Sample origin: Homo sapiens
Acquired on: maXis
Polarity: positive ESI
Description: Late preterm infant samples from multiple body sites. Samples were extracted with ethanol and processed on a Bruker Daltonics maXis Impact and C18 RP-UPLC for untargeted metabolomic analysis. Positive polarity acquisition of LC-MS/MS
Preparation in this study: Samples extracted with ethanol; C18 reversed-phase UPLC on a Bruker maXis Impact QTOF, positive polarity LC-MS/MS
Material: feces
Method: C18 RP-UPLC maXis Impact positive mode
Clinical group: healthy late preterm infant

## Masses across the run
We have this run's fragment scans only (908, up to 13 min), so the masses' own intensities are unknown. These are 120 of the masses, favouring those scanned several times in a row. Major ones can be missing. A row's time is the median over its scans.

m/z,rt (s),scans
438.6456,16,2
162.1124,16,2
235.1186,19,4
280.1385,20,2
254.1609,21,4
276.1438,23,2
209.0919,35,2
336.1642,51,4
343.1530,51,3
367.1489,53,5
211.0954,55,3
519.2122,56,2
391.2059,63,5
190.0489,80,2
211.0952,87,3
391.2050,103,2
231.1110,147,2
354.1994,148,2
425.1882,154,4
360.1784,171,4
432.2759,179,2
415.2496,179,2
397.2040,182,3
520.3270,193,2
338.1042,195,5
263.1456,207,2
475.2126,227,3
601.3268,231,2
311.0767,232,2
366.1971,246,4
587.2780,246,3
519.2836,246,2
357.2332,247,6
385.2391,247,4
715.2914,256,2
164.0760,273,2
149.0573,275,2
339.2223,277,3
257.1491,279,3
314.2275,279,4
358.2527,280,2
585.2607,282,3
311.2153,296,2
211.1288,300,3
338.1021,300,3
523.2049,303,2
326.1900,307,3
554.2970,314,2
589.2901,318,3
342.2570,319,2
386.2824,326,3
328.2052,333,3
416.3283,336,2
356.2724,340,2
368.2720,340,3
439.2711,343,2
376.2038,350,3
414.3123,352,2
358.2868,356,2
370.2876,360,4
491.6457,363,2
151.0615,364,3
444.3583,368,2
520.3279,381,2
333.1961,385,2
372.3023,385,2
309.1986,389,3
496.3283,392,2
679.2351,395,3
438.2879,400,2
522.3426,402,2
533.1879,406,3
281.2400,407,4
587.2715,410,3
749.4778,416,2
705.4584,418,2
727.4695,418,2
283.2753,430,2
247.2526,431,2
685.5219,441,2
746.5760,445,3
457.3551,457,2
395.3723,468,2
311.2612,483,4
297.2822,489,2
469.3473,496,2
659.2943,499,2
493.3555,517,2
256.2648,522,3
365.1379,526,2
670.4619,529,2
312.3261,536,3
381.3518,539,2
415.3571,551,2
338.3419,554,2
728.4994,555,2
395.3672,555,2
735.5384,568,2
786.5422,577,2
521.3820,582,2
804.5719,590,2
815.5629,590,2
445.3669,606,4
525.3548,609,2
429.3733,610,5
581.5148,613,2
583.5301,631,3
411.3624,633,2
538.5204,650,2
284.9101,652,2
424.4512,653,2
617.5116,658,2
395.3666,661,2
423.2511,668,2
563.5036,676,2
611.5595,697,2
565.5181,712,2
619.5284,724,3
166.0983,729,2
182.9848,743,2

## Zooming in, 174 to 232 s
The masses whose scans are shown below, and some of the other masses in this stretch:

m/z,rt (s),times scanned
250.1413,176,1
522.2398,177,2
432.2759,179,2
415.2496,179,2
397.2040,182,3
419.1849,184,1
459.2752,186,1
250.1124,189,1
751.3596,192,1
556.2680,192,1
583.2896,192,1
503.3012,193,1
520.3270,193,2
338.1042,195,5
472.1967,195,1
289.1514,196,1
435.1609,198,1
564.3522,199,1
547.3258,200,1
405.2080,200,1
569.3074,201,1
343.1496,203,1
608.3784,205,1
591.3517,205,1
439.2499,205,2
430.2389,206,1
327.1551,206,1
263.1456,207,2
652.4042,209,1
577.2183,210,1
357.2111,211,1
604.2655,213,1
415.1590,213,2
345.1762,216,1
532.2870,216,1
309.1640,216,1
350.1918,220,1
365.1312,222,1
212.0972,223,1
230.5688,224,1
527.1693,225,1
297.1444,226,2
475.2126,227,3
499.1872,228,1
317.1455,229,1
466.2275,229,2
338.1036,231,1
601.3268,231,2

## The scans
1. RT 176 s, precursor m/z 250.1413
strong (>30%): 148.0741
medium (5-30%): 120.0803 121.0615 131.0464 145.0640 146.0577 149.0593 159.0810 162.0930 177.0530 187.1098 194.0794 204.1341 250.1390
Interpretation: Composition C14H20NO3+; not identified further.
Annotated peaks:
- m/z 120.0803 C8H10N+ (C6H10O3 lost)
- m/z 145.0640 C10H9O+ (C4H11NO2 lost)
- m/z 148.0741 C9H10NO+ (C5H10O2 lost)
- m/z 149.0593 C9H9O2+ (C5H11NO lost)
- m/z 159.0810 C11H11O+ (C3H9NO2 lost)
- m/z 162.0930 C10H12NO+ (C4H8O2 lost)
- m/z 177.0530 C10H9O3+ (C4H11N lost)
- m/z 187.1098 C13H15O+ (CH5NO2 lost)
- m/z 194.0794 C10H12NO3+ (C4H8 lost)

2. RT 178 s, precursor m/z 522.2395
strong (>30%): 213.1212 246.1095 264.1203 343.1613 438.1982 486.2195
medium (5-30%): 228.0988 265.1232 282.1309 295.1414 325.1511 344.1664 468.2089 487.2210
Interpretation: Ion C25H36N3O9+, likely [M+H]+ of C25H35N3O9; structure open.
Annotated peaks:
- m/z 213.1212 C10H17N2O3+
- m/z 228.0988 C9H14N3O4+
- m/z 468.2089 C25H30N3O6+ (3 H2O lost)
- m/z 486.2195 C25H32N3O7+ (2 H2O lost)
Ranked candidates for C25H35N3O9 [M+H]+:
- O=C(CNC(Cc1ccccc1)C(=O)N1CCCC1C(=O)N1CCCC1C(=O)O)C(O)C(O)C(O)CO (in silico) 0.14
- O=C(O)C1CCCN1C(=O)C1CCCN1C(=O)C(Cc1ccccc1)NCC1(O)OC(CO)C(O)C1O (in silico) 0.04
- something else 0.82

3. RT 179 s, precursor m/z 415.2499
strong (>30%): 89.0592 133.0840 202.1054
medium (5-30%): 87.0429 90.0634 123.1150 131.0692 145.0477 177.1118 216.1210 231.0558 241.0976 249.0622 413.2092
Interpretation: [M+H]+ of C18H38O10; best candidate, uncertain: Nonaethylene glycol, OCCOCCOCCOCCOCCOCCOCCOCCOCCO.
Annotated peaks:
- m/z 87.0429 C4H7O2+
- m/z 89.0592 C4H9O2+
- m/z 123.1150 C9H15+
- m/z 131.0692 C6H11O3+
- m/z 133.0840 C6H13O3+
- m/z 145.0477 C6H9O4+
- m/z 177.1118 C8H17O4+
Ranked candidates for C18H38O10 [M+H]+:
- Nonaethylene glycol, OCCOCCOCCOCCOCCOCCOCCOCCOCCO 0.67
- something else 0.33

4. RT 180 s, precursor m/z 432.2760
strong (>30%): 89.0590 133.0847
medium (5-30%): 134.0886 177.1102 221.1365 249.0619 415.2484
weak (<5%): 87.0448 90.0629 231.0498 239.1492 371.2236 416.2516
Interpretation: Elutes with scan 3, and together they fit one molecule, C18H38O10, as [M+H]+ there and [M+NH4]+ here. Likely Nonaethylene glycol, OCCOCCOCCOCCOCCOCCOCCOCCOCCO (C18H38O10, [M+NH4]+).
Annotated peaks:
- m/z 87.0448 C4H7O2+
- m/z 89.0590 C4H9O2+
- m/z 133.0847 C6H13O3+
- m/z 177.1102 C8H17O4+
- m/z 221.1365 C10H21O5+
Ranked candidates for C18H38O10 [M+NH4]+:
- Nonaethylene glycol, OCCOCCOCCOCCOCCOCCOCCOCCOCCO 0.79
- something else 0.21

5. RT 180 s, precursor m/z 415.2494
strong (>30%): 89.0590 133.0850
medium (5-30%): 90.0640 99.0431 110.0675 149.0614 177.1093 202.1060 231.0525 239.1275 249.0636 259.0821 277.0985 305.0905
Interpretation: Appears at about the same time as scan 4, and together they fit one molecule, C18H38O10, as [M+NH4]+ there and [M+H]+ here. Likely Nonaethylene glycol, OCCOCCOCCOCCOCCOCCOCCOCCOCCO (C18H38O10, [M+H]+).
Annotated peaks:
- m/z 89.0590 C4H9O2+
- m/z 99.0431 C5H7O2+
- m/z 133.0850 C6H13O3+
- m/z 149.0614 C9H9O2+
Ranked candidates for C18H38O10 [M+H]+:
- Nonaethylene glycol, OCCOCCOCCOCCOCCOCCOCCOCCOCCO 0.80
- something else 0.20

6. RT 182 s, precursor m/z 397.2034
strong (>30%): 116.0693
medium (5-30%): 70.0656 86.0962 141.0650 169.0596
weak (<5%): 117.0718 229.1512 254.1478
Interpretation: Ion C18H29N4O6+, likely [M+H]+ of C18H28N4O6; structure open.
Annotated peaks:
- m/z 70.0656 C4H8N+
- m/z 86.0962 C5H12N+
- m/z 141.0650 C6H9N2O2+
- m/z 169.0596 C7H9N2O3+
Ranked candidates for C18H28N4O6 [M+H]+:
- CC(C)CC(NC(=O)CNC(=O)C1CCC(=O)N1)C(=O)N1CCCC1C(=O)O (in silico) 0.14
- CCC(C)C(NC(=O)CNC(=O)C1CCC(=O)N1)C(=O)N1CCCC1C(=O)O (in silico) 0.06
- something else 0.80

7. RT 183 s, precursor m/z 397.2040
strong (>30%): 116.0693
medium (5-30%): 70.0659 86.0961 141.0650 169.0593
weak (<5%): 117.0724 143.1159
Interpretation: Ion C18H29N4O6+, likely [M+H]+ of C18H28N4O6; structure open.
Annotated peaks:
- m/z 70.0659 C4H8N+
- m/z 86.0961 C5H12N+
- m/z 141.0650 C6H9N2O2+
- m/z 169.0593 C7H9N2O3+
Ranked candidates for C18H28N4O6 [M+H]+:
- CC(C)CC(NC(=O)CNC(=O)C1CCC(=O)N1)C(=O)N1CCCC1C(=O)O (in silico) 0.14
- CCC(C)C(NC(=O)CNC(=O)C1CCC(=O)N1)C(=O)N1CCCC1C(=O)O (in silico) 0.06
- something else 0.80

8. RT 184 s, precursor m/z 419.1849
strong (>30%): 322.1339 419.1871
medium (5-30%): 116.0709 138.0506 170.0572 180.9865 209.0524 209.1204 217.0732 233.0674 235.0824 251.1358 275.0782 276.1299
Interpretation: Appears at about the same time as scan 6, and together they fit one molecule, C18H28N4O6, as [M+H]+ there and [M+Na]+ here. That would make the ion C18H28N4NaO6+.
Annotated peaks:
- m/z 116.0709 C5H10NO2+
- m/z 233.0674 C10H9N4O3+
- m/z 276.1299 C12H19N3NaO3+ (C6H9NO3 lost)
- m/z 322.1339 C13H21N3NaO5+ (C5H7NO lost)
- m/z 419.1871 C18H28N4NaO6+ (precursor)

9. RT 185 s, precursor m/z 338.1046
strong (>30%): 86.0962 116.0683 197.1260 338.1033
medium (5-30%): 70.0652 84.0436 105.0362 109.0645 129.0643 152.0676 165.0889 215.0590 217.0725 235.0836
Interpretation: By mass alone: 86.0962 C5H12N+, 70.0652 C4H8N+. Possible markers: 86.0962 (leucine or isoleucine immonium).

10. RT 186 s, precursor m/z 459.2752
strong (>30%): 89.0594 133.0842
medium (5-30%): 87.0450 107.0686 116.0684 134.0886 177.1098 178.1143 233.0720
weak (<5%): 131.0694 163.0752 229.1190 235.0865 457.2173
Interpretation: Likely decaethylene glycol, OCCOCCOCCOCCOCCOCCOCCOCCOCCOCCO (C20H42O11, [M+H]+). Class: Organooxygen compounds.
Annotated peaks:
- m/z 87.0450 C4H7O2+
- m/z 89.0594 C4H9O2+
- m/z 107.0686 C4H11O3+
- m/z 133.0842 C6H13O3+
Ranked candidates for C20H42O11 [M+H]+:
- decaethylene glycol, OCCOCCOCCOCCOCCOCCOCCOCCOCCOCCO 0.89
- something else 0.11

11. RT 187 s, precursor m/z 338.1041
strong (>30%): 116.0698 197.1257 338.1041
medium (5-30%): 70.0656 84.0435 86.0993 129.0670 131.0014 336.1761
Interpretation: By mass alone: 116.0698 C5H10NO2+, 70.0656 C4H8N+. Possible markers: 70.0656 (proline immonium).

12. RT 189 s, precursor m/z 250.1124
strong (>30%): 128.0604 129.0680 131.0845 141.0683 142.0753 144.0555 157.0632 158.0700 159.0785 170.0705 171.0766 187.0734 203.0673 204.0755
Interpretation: Best ion formula, uncertain: C14H17O4+. What was isolated is the M+1 isotope of that ion.

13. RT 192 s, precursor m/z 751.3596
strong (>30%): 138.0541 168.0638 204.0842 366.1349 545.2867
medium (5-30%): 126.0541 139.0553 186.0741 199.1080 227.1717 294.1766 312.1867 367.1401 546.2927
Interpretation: Not annotated.

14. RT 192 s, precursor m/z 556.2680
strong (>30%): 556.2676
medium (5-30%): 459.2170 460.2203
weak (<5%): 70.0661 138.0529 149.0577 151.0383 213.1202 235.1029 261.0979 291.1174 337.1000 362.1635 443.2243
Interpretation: Best ion formula, uncertain: C26H39N5NaO7+. A better scan would help confirm this.
Annotated peaks:
- m/z 70.0661 C4H8N+
- m/z 138.0529 C5H9NNaO2+
- m/z 149.0577 C7H10NaO2+
- m/z 556.2676 C26H39N5NaO7+ (precursor)

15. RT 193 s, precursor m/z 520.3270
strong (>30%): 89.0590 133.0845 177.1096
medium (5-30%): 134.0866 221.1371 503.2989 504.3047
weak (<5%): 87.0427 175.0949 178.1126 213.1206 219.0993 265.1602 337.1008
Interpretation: Likely undecaethylene glycol, OCCOCCOCCOCCOCCOCCOCCOCCOCCOCCOCCO (C22H46O12, [M+NH4]+). A better scan would help confirm this.
Annotated peaks:
- m/z 87.0427 C4H7O2+
- m/z 89.0590 C4H9O2+
- m/z 133.0845 C6H13O3+
- m/z 221.1371 C10H21O5+
Ranked candidates for C22H46O12 [M+NH4]+:
- undecaethylene glycol, OCCOCCOCCOCCOCCOCCOCCOCCOCCOCCOCCO 0.78
- CCOC(O)COCCOCCOCCOCCOCCOCCOCCOCCOCCO 0.05
- something else 0.17

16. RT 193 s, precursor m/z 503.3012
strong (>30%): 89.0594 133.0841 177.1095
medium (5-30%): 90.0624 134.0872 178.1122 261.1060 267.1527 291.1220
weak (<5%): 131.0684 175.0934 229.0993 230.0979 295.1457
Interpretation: Comes out with scan 15, and the two masses fit one molecule, C22H46O12, as [M+NH4]+ there and [M+H]+ here. C22H46O12, seen as [M+H]+. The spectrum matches undecaethylene glycol, OCCOCCOCCOCCOCCOCCOCCOCCOCCOCCOCCO (MSI level 2).
Annotated peaks:
- m/z 89.0594 C4H9O2+
- m/z 131.0684 C6H11O3+
- m/z 133.0841 C6H13O3+

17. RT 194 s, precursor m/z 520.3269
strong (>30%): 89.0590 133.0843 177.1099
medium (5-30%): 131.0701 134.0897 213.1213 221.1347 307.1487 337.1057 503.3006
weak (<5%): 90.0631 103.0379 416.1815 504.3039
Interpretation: Likely undecaethylene glycol, OCCOCCOCCOCCOCCOCCOCCOCCOCCOCCOCCO (C22H46O12, [M+NH4]+). A better scan would help confirm this.
Annotated peaks:
- m/z 89.0590 C4H9O2+
- m/z 131.0701 C6H11O3+
- m/z 133.0843 C6H13O3+
- m/z 221.1347 C17H17+
- m/z 503.3006 C22H47O12+ (NH3 lost)
Ranked candidates for C22H46O12 [M+NH4]+:
- undecaethylene glycol, OCCOCCOCCOCCOCCOCCOCCOCCOCCOCCOCCO 0.79
- CCOC(O)COCCOCCOCCOCCOCCOCCOCCOCCOCCO 0.05
- something else 0.16

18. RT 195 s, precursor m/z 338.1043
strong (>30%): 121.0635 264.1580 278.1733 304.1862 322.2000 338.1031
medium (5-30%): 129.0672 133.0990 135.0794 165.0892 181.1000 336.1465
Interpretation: Best ion formula, uncertain: C18H18NaO5+. What was isolated is the M+1 isotope of that ion.

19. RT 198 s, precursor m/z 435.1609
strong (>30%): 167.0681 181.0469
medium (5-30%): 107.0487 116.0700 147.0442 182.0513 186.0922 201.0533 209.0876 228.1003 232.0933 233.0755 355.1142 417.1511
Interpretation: Composition C22H27O9+; not identified further. A better scan would help confirm this. Some main peaks are unassigned, so the spectrum may be mixed.

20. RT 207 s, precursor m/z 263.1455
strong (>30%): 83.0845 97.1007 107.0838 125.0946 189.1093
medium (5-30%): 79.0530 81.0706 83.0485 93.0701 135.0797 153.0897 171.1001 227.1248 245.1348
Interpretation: Likely the lipid MG 9:1;O2 (C12H22O6, [M+H]+).
Annotated peaks:
- m/z 79.0530 C6H7+
- m/z 81.0706 C6H9+ (C6H14O6 lost)
- m/z 83.0485 C5H7O+ (C7H16O5 lost)
- m/z 83.0845 C6H11+ (C6H12O6 lost)
- m/z 93.0701 C7H9+
- m/z 97.1007 C7H13+ (C5H10O6 lost)
- m/z 107.0838 C8H11+
- m/z 125.0946 C8H13O+ (C4H10O5 lost)
- m/z 135.0797 C9H11O+
- m/z 153.0897 C9H13O2+
- m/z 171.1001 C9H15O3+ (C3H8O3 lost)

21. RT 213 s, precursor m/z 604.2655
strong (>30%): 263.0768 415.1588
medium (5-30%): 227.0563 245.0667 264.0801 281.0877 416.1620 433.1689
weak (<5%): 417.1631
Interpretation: Best ion formula, uncertain: C30H39N5NaO7+. This ion alone may not settle the call.

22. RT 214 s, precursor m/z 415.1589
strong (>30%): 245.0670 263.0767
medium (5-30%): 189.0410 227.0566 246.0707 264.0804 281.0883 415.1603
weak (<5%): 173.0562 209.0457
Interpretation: Best ion formula, uncertain: C19H27O10+. May be an in-source fragment.
Annotated peaks:
- m/z 189.0410 C7H9O6+
- m/z 209.0457 C10H9O5+
- m/z 227.0566 C10H11O6+ (C9H16O4 lost)
- m/z 245.0670 C10H13O7+ (C9H14O3 lost)
- m/z 263.0767 C10H15O8+ (C9H12O2 lost)
- m/z 281.0883 C10H17O9+ (C9H10O lost)
- m/z 415.1603 C19H27O10+ (precursor)

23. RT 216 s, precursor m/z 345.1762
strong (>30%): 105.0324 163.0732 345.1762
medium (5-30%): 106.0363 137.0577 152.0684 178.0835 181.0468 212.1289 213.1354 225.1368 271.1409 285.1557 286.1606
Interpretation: Neutral losses: C2H4O2 to 285.1557, C5H8O4 to 213.1354.

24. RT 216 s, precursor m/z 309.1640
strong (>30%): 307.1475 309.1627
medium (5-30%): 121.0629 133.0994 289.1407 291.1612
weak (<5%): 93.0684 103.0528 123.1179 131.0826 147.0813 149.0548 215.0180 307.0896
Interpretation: Best ion formula, uncertain: C15H26NaO5+. Some main peaks are unassigned, so the spectrum may be mixed.

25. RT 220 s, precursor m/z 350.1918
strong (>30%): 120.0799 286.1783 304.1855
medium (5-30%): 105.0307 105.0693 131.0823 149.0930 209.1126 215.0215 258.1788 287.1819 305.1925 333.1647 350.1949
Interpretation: Best ion formula, uncertain: C17H29NNaO5+. This ion alone may not settle the call.
Annotated peaks:
- m/z 105.0307 C5H6NaO+
- m/z 105.0693 C8H9+
- m/z 149.0930 C8H14NaO+
- m/z 209.1126 C10H18NaO3+ (C7H11NO2 lost)
- m/z 286.1783 C16H25NNaO2+ (CH2O2 + H2O lost)
- m/z 304.1855 C16H27NNaO3+ (CH2O2 lost)
- m/z 333.1647 C17H26NaO5+ (NH3 lost)
- m/z 350.1949 C17H29NNaO5+ (precursor)

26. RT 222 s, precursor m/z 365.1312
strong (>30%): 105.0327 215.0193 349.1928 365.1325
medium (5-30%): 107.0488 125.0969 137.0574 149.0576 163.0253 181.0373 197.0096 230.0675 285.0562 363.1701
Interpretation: Best ion formula, uncertain: C20H22NaO5+. A better scan would help confirm this.

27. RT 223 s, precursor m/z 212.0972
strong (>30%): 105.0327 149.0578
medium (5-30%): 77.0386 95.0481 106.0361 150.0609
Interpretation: [M+H]+ of C11H14O4; best candidate, uncertain: 2-(2-Hydroxyethoxy)ethyl benzoate, O=C(OCCOCCO)c1ccccc1. Class: Benzene and substituted derivatives. What was isolated is the M+1 isotope of that ion.

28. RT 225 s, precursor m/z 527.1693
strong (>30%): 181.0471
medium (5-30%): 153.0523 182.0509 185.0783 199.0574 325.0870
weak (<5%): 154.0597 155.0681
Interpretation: Best ion formula, uncertain: C24H31O13+. A better scan would help confirm this. Some main peaks are unassigned, so the spectrum may be mixed.

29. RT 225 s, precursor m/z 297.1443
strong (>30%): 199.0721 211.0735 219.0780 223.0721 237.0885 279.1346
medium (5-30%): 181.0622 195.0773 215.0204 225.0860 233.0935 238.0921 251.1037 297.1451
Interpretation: Ion C19H21O3+, likely [M+H]+ of C19H20O3; structure open. A better scan would help confirm this.
Annotated peaks:
- m/z 211.0735 C14H11O2+ (C5H10O lost)
- m/z 219.0780 C16H11O+
- m/z 233.0935 C17H13O+
- m/z 237.0885 C16H13O2+ (C3H8O lost)
- m/z 251.1037 C17H15O2+ (C2H6O lost)
- m/z 279.1346 C19H19O2+ (H2O lost)
- m/z 297.1451 C19H21O3+ (precursor)
Ranked candidates for C19H20O3 [M+H]+:
- acerogenin C, O=C1CCCCc2ccc(O)c(c2)Oc2ccc(cc2)CC1 0.06
- Acerogenin L, O=C1CCCCc2ccc(cc2)Oc2cc(ccc2O)CC1 0.06
- something else 0.88

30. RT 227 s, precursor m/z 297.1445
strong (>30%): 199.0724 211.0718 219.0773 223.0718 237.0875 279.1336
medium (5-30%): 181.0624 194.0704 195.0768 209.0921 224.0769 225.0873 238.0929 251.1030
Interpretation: Best ion formula, uncertain: C19H21O3+. A better scan would help confirm this. Some main peaks are unassigned, so the spectrum may be mixed.

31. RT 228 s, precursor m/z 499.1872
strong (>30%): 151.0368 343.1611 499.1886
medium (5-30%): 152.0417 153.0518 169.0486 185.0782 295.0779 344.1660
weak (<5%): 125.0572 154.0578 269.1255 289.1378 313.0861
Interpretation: Ion C25H32NaO9+, likely [M+Na]+ of C25H32O9; structure open. This ion alone may not settle the call.
Annotated peaks:
- m/z 125.0572 C5H10NaO2+
- m/z 151.0368 C6H8NaO3+
- m/z 153.0518 C6H10NaO3+
- m/z 185.0782 C7H14NaO4+
- m/z 499.1886 C25H32NaO9+ (precursor)

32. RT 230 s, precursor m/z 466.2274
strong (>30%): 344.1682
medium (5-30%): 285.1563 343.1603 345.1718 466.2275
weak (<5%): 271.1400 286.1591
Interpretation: Tentative formulas, best first: C20H36NO11+, score 0.40.

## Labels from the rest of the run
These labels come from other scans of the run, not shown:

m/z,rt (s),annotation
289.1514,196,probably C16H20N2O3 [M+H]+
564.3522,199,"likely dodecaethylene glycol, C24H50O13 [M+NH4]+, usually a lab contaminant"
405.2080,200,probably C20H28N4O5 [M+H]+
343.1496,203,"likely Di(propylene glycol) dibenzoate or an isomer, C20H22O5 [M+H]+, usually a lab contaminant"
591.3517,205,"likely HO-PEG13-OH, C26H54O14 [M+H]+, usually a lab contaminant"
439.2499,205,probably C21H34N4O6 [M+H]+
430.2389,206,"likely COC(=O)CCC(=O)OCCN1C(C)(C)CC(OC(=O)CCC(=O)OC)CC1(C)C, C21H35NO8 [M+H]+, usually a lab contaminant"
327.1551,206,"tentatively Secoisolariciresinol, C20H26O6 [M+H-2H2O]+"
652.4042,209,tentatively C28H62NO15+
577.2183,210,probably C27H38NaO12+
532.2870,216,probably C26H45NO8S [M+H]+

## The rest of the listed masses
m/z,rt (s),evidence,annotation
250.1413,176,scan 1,C14H20NO3+
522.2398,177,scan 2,probably C25H35N3O9 [M+H]+
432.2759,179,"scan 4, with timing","probably [M+NH4]+ of the molecule that gives 415.2496 (likely Nonaethylene glycol), usually a lab contaminant"
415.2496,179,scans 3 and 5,"likely Nonaethylene glycol, C18H38O10 [M+H]+, usually a lab contaminant"
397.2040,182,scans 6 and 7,probably C18H28N4O6 [M+H]+
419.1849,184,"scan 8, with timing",probably [M+Na]+ of the molecule that gives 397.2040 (C18H28N4O6)
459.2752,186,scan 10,"likely decaethylene glycol, C20H42O11 [M+H]+, usually a lab contaminant"
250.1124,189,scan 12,perhaps an isotope peak of C14H17O4+
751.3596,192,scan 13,unknown
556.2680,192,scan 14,tentatively C26H39N5NaO7+
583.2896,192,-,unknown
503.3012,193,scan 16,"putatively undecaethylene glycol, C22H46O12 [M+H]+, usually a lab contaminant"
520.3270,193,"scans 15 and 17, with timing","probably [M+NH4]+ of the molecule that gives 503.3012 (putatively undecaethylene glycol), usually a lab contaminant"
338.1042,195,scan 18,perhaps an isotope peak of C18H18NaO5+
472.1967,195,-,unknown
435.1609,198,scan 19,probably C22H27O9+ (the spectrum may be mixed)
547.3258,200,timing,"probably [M+H]+ of the molecule that gives 564.3522 (likely dodecaethylene glycol), usually a lab contaminant"
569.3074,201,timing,"probably [M+Na]+ of the molecule that gives 564.3522 (likely dodecaethylene glycol), usually a lab contaminant"
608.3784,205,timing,"probably [M+NH4]+ of the molecule that gives 591.3517 (likely HO-PEG13-OH), usually a lab contaminant"
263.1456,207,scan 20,"likely MG 9:1;O2, C12H22O6 [M+H]+"
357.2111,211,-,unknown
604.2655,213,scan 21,tentatively C30H39N5NaO7+
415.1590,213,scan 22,tentatively C19H27O10+
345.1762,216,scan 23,unknown
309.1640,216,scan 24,tentatively C15H26NaO5+ (the spectrum may be mixed)
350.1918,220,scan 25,tentatively C17H29NNaO5+
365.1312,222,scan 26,tentatively C20H22NaO5+
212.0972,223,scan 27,perhaps an isotope peak of C11H15O4+
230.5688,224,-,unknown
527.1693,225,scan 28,tentatively C24H31O13+ (the spectrum may be mixed)
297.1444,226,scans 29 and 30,probably C19H20O3 [M+H]+
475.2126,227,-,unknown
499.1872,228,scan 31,probably C25H32O9 [M+Na]+
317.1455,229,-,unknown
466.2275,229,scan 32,unknown
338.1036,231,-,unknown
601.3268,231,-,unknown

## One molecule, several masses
- At 179 s, 2 masses probably come from one molecule, likely Nonaethylene glycol (C18H38O10), usually a lab contaminant: 415.2496 [M+H]+ and 432.2759 [M+NH4]+.
- At 182 s, 2 masses probably come from one molecule, C18H28N4O6: 397.2040 [M+H]+ and 419.1849 [M+Na]+.
- At 193 s, 2 masses probably come from one molecule, putatively undecaethylene glycol (C22H46O12), usually a lab contaminant: 503.3012 [M+H]+ and 520.3270 [M+NH4]+.
- At 199 s, 3 masses probably come from one molecule, likely dodecaethylene glycol (C24H50O13), usually a lab contaminant: 564.3522 [M+NH4]+, 547.3258 [M+H]+ and 569.3074 [M+Na]+.
- At 205 s, 2 masses probably come from one molecule, likely HO-PEG13-OH (C26H54O14), usually a lab contaminant: 591.3517 [M+H]+ and 608.3784 [M+NH4]+.